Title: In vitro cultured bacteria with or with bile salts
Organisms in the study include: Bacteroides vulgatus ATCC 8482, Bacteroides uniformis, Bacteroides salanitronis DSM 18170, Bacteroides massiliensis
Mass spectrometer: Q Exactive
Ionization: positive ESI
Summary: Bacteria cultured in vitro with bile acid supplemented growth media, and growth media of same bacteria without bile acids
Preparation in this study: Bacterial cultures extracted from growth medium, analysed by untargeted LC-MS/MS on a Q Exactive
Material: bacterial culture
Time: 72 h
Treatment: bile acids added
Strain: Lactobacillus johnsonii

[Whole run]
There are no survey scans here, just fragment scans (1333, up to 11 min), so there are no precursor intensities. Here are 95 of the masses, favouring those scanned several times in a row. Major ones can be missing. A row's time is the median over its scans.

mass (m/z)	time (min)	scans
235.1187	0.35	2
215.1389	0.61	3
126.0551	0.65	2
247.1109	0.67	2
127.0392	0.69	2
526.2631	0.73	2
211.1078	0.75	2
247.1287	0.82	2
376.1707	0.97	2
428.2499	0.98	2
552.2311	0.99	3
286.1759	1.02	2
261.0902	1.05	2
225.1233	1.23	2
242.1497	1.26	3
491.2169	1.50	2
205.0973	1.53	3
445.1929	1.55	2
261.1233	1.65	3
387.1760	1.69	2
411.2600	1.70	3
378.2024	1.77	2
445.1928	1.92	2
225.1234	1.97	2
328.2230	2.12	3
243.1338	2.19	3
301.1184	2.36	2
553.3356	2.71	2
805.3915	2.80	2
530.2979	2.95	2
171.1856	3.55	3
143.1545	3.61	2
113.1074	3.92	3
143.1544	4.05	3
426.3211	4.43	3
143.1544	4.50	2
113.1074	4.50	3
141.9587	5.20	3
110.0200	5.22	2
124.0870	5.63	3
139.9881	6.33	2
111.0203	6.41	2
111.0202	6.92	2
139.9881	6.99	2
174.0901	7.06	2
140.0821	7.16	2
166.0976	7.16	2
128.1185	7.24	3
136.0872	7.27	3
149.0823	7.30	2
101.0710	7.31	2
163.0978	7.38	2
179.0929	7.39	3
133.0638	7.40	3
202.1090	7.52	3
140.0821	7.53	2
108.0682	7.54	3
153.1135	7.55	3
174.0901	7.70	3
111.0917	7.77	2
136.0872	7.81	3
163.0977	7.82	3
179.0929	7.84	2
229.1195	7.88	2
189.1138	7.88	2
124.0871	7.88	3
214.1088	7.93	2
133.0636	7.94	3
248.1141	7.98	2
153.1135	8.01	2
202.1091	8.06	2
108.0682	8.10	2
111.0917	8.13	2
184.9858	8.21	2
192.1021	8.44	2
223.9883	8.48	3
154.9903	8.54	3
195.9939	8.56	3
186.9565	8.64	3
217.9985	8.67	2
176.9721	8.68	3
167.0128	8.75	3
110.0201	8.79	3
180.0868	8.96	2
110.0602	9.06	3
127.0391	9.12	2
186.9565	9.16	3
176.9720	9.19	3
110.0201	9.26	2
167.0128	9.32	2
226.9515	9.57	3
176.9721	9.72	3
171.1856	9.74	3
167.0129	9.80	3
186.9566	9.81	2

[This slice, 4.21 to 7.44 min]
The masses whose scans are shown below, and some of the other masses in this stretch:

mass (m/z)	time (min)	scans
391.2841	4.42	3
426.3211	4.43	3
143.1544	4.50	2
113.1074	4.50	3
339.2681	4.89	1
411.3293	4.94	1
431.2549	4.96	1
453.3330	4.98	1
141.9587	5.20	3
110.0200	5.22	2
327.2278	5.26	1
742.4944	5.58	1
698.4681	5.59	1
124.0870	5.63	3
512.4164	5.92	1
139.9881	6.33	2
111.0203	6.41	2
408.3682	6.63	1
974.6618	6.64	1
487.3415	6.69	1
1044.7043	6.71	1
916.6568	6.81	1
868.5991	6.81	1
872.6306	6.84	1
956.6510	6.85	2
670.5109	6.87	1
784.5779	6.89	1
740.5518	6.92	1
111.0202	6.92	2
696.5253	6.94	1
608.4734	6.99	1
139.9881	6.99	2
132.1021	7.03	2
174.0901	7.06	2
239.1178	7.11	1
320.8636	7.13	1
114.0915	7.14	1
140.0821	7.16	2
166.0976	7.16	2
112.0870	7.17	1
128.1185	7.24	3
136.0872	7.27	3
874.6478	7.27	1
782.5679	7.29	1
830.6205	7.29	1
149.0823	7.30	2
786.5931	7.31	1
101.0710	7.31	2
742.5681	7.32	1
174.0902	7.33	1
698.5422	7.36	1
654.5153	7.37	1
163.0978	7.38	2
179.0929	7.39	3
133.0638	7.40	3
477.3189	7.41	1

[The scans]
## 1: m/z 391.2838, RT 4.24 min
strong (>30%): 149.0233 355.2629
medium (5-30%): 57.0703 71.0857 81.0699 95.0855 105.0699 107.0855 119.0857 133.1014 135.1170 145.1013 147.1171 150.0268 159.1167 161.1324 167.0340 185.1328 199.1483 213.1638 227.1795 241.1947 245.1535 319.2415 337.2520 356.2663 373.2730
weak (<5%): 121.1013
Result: The ion is C24H39O4+. Class: Steroids and steroid derivatives.

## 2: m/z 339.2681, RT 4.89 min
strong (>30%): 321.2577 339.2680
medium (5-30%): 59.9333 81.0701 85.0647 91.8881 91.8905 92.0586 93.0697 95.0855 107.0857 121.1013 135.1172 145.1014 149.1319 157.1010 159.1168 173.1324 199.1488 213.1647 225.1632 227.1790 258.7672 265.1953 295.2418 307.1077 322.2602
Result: The ion is C24H35O+.

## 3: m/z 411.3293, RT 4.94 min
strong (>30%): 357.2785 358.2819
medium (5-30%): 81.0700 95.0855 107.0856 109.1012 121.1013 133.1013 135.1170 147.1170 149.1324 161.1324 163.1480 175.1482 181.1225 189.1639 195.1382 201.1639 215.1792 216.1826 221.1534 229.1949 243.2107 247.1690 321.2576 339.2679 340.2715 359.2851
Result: Likely ChenoDeoxyCholic acid, CC(CCC(=O)O)C1CCC2C3C(O)CC4CC(O)CCC4(C)C3CCC12C or a close isomer (C24H40O4, [M+NH4]+). Class: Steroids and steroid derivatives. What was isolated is the M+1 isotope of that ion.

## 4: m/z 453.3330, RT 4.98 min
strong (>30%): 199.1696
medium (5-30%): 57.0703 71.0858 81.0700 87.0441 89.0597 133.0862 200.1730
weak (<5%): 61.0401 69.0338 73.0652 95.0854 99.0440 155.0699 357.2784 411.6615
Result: Fragments with one fitting formula: 133.0862 C6H13O3+, 89.0597 C4H9O2+, 87.0441 C4H7O2+, 81.0700 C6H9+, 71.0858 C5H11+. Ranked ion formulas (unconfirmed): C23H50O6P+, score 0.33; C25H45N2O5+, score 0.20. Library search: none.

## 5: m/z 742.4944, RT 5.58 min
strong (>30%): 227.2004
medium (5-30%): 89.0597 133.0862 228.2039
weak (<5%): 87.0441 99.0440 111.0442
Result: Likely formula C36H68O14 ([M+NH4]+, ion C36H72NO14+).

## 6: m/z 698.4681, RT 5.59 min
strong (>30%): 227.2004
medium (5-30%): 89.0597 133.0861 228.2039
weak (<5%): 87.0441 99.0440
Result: Likely formula C34H64O13 ([M+NH4]+, ion C34H68NO13+).
Structure candidates for C34H64O13 [M+NH4]+, most likely first: CCCCCCCCCCCC(=O)OCCOCCOCCOCCOCCOCCOCCOCCOC(=O)CCCCC(=O)O (0.10) | none of these (0.90)

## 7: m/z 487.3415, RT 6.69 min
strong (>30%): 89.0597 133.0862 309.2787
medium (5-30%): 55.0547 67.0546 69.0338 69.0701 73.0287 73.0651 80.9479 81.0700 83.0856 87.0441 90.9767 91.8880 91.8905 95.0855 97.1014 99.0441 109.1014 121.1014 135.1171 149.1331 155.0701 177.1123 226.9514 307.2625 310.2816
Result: The ion is C30H47O5+.

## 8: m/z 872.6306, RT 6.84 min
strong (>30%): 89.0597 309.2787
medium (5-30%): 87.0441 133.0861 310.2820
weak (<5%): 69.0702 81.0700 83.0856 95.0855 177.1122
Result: Likely formula C44H86O15 ([M+NH4]+, ion C44H90NO15+).
Structure candidates for C44H86O15 [M+NH4]+, most likely first: CCCCCCCCC=CCCCCCCCC(=O)OCCOCCOCCOCCOCCOCCOCCOCCOCCOCCOCCOCCOCCO (in silico) (0.20) | none of these (0.80)

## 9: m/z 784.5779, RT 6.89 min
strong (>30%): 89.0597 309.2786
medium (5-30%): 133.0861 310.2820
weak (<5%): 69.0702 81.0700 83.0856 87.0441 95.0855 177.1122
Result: Likely formula C40H78O13 ([M+NH4]+, ion C40H82NO13+).
Structure candidates for C40H78O13 [M+NH4]+, most likely first: CCCCCCCCC=CCCCCCCCC(=O)OCCOCCOCCOCCOCCOCCOCCOCCOCCOCCOCCO (in silico) (0.20) | none of these (0.80)

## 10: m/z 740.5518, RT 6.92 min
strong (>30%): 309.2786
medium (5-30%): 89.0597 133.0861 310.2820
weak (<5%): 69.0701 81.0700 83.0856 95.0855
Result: Likely formula C38H74O12 ([M+NH4]+, ion C38H78NO12+). Class: Fatty Acyls.
Structure candidates for C38H74O12 [M+NH4]+, most likely first: CCCCCCCCC=CCCCCCCCC(=O)OCCOCCOCCOCCOCCOCCOCCOCCOCCOCCO (in silico) (0.22) | none of these (0.78)

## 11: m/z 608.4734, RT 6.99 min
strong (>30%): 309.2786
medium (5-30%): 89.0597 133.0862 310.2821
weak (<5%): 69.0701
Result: Likely formula C32H62O9 ([M+NH4]+, ion C32H66NO9+). Class: Fatty Acyls.
Structure candidates for C32H62O9 [M+NH4]+, most likely first: CCCCCCCCC=CCCCCCCCC(=O)OCCOCCOCCOCCOCCOCCOCCO (in silico) (0.17) | none of these (0.83)

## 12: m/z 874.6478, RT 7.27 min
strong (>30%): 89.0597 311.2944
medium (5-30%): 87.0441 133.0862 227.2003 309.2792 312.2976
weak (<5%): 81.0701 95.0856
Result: Likely formula C44H88O15 ([M+NH4]+, ion C44H92NO15+).
Structure candidates for C44H88O15 [M+NH4]+, most likely first: CCCCCCCCCCCCCCCCCC(=O)OCCOCCOCCOCCOCCOCCOCCOCCOCCOCCOCCOCCOCCO (in silico) (0.22) | none of these (0.78)

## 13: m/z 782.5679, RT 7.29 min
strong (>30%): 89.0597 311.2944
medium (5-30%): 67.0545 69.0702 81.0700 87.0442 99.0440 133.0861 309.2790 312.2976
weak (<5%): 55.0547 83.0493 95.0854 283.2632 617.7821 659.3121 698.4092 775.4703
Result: Fragments with one fitting formula: 133.0861 C6H13O3+, 99.0440 C5H7O2+, 89.0597 C4H9O2+, 87.0442 C4H7O2+, 81.0700 C6H9+. Formula: undetermined. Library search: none.

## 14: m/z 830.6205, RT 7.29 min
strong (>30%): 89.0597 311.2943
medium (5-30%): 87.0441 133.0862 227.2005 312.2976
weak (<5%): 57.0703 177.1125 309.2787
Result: Likely CCCCCCCCCCCCCCCCCC(=O)OCCOCCOCCOCCOCCOCCOCCOCCOCCOCCOCCOCCO or a close isomer (C42H84O14, [M+NH4]+). Class: Fatty Acyls.

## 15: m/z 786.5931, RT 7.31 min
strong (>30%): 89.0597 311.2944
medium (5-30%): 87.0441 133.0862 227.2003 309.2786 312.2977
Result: Tentatively CCCCCCCCCCCCCCCCCC(=O)OCCOCCOCCOCCOCCOCCOCCOCCOCCOCCOCCO or a related isomer (C40H80O13, [M+NH4]+). Class: Fatty Acyls.

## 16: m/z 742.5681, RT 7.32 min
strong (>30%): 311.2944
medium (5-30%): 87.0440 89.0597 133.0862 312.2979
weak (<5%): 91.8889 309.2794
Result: Tentatively CCCCCCCCCCCCCCCCCC(=O)OCCOCCOCCOCCOCCOCCOCCOCCOCCOCCO or a related isomer (C38H76O12, [M+NH4]+). Class: Fatty Acyls.

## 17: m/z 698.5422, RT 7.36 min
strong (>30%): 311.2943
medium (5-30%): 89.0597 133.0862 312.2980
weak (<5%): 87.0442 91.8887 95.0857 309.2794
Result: Likely CCCCCCCCCCCCCCCCCC(=O)OCCOCCOCCOCCOCCOCCOCCOCCOCCO or a close isomer (C36H72O11, [M+NH4]+). Class: Fatty Acyls.

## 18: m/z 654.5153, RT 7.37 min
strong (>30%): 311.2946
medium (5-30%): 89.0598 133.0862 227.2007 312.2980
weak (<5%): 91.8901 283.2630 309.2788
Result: Likely CCCCCCCCCCCCCCCCCC(=O)OCCOCCOCCOCCOCCOCCOCCOCCO or a close isomer (C34H68O10, [M+NH4]+). Class: Fatty Acyls.

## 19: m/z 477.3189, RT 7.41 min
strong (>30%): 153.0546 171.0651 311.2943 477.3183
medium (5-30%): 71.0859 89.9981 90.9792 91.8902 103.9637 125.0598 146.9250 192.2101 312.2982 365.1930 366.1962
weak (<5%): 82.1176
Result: Likely formula C26H46O6 ([M+Na]+, ion C26H46NaO6+). A better scan would help confirm this.

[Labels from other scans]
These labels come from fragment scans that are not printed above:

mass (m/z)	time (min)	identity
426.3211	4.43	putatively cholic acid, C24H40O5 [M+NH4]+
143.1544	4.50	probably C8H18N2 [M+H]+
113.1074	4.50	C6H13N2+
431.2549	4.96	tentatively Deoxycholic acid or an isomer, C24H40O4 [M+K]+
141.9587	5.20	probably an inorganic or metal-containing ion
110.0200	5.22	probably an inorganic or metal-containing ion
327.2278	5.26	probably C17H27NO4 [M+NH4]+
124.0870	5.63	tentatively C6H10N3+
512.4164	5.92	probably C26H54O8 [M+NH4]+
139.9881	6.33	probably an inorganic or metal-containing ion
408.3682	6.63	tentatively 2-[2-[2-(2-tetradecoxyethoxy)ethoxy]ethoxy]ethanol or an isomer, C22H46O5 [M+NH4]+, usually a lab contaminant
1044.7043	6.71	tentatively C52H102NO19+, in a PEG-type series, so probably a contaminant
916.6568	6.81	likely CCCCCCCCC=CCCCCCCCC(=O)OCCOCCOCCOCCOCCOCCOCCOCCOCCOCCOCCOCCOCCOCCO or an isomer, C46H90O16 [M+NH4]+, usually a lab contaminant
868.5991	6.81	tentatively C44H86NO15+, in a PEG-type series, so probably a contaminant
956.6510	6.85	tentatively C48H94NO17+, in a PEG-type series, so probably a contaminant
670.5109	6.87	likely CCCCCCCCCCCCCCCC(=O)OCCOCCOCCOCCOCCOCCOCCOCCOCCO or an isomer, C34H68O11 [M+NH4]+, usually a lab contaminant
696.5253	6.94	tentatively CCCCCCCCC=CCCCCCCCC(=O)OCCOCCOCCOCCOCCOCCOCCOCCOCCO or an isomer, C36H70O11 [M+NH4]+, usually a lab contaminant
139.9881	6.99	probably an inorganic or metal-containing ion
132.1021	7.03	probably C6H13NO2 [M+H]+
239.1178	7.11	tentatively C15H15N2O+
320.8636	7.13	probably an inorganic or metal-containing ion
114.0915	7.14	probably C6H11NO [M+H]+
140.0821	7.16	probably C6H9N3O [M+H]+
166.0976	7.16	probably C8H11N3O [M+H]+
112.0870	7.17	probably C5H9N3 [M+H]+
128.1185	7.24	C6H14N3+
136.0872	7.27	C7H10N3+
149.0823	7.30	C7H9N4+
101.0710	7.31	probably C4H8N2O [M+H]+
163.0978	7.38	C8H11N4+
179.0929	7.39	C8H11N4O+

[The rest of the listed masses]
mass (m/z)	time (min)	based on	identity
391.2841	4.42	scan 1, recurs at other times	C24H39O4+ (perhaps background, or a peak's tail)
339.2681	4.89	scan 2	C24H35O+
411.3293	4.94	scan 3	perhaps an isotope peak of C24H44NO4+
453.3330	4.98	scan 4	unknown
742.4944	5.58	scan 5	probably C36H68O14 [M+NH4]+, in a PEG-type series, so probably a contaminant
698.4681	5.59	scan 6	probably C34H64O13 [M+NH4]+, in a PEG-type series, so probably a contaminant
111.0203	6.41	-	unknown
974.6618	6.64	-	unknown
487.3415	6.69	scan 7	C30H47O5+
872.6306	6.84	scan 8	probably C44H86O15 [M+NH4]+, in a PEG-type series, so probably a contaminant
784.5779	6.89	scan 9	probably C40H78O13 [M+NH4]+, in a PEG-type series, so probably a contaminant
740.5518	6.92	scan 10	probably C38H74O12 [M+NH4]+, in a PEG-type series, so probably a contaminant
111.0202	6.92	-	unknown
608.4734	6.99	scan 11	probably C32H62O9 [M+NH4]+, in a PEG-type series, so probably a contaminant
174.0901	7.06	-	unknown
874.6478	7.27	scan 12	probably C44H88O15 [M+NH4]+
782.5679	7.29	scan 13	unknown
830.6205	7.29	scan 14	likely CCCCCCCCCCCCCCCCCC(=O)OCCOCCOCCOCCOCCOCCOCCOCCOCCOCCOCCOCCO or an isomer, C42H84O14 [M+NH4]+, usually a lab contaminant
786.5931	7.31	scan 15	tentatively CCCCCCCCCCCCCCCCCC(=O)OCCOCCOCCOCCOCCOCCOCCOCCOCCOCCOCCO or an isomer, C40H80O13 [M+NH4]+, usually a lab contaminant
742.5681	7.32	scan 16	tentatively CCCCCCCCCCCCCCCCCC(=O)OCCOCCOCCOCCOCCOCCOCCOCCOCCOCCO or an isomer, C38H76O12 [M+NH4]+, usually a lab contaminant
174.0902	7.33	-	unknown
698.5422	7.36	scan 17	likely CCCCCCCCCCCCCCCCCC(=O)OCCOCCOCCOCCOCCOCCOCCOCCOCCO or an isomer, C36H72O11 [M+NH4]+, usually a lab contaminant
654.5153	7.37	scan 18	likely CCCCCCCCCCCCCCCCCC(=O)OCCOCCOCCOCCOCCOCCOCCOCCO or an isomer, C34H68O10 [M+NH4]+, usually a lab contaminant
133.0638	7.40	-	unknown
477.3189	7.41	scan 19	probably C26H46O6 [M+Na]+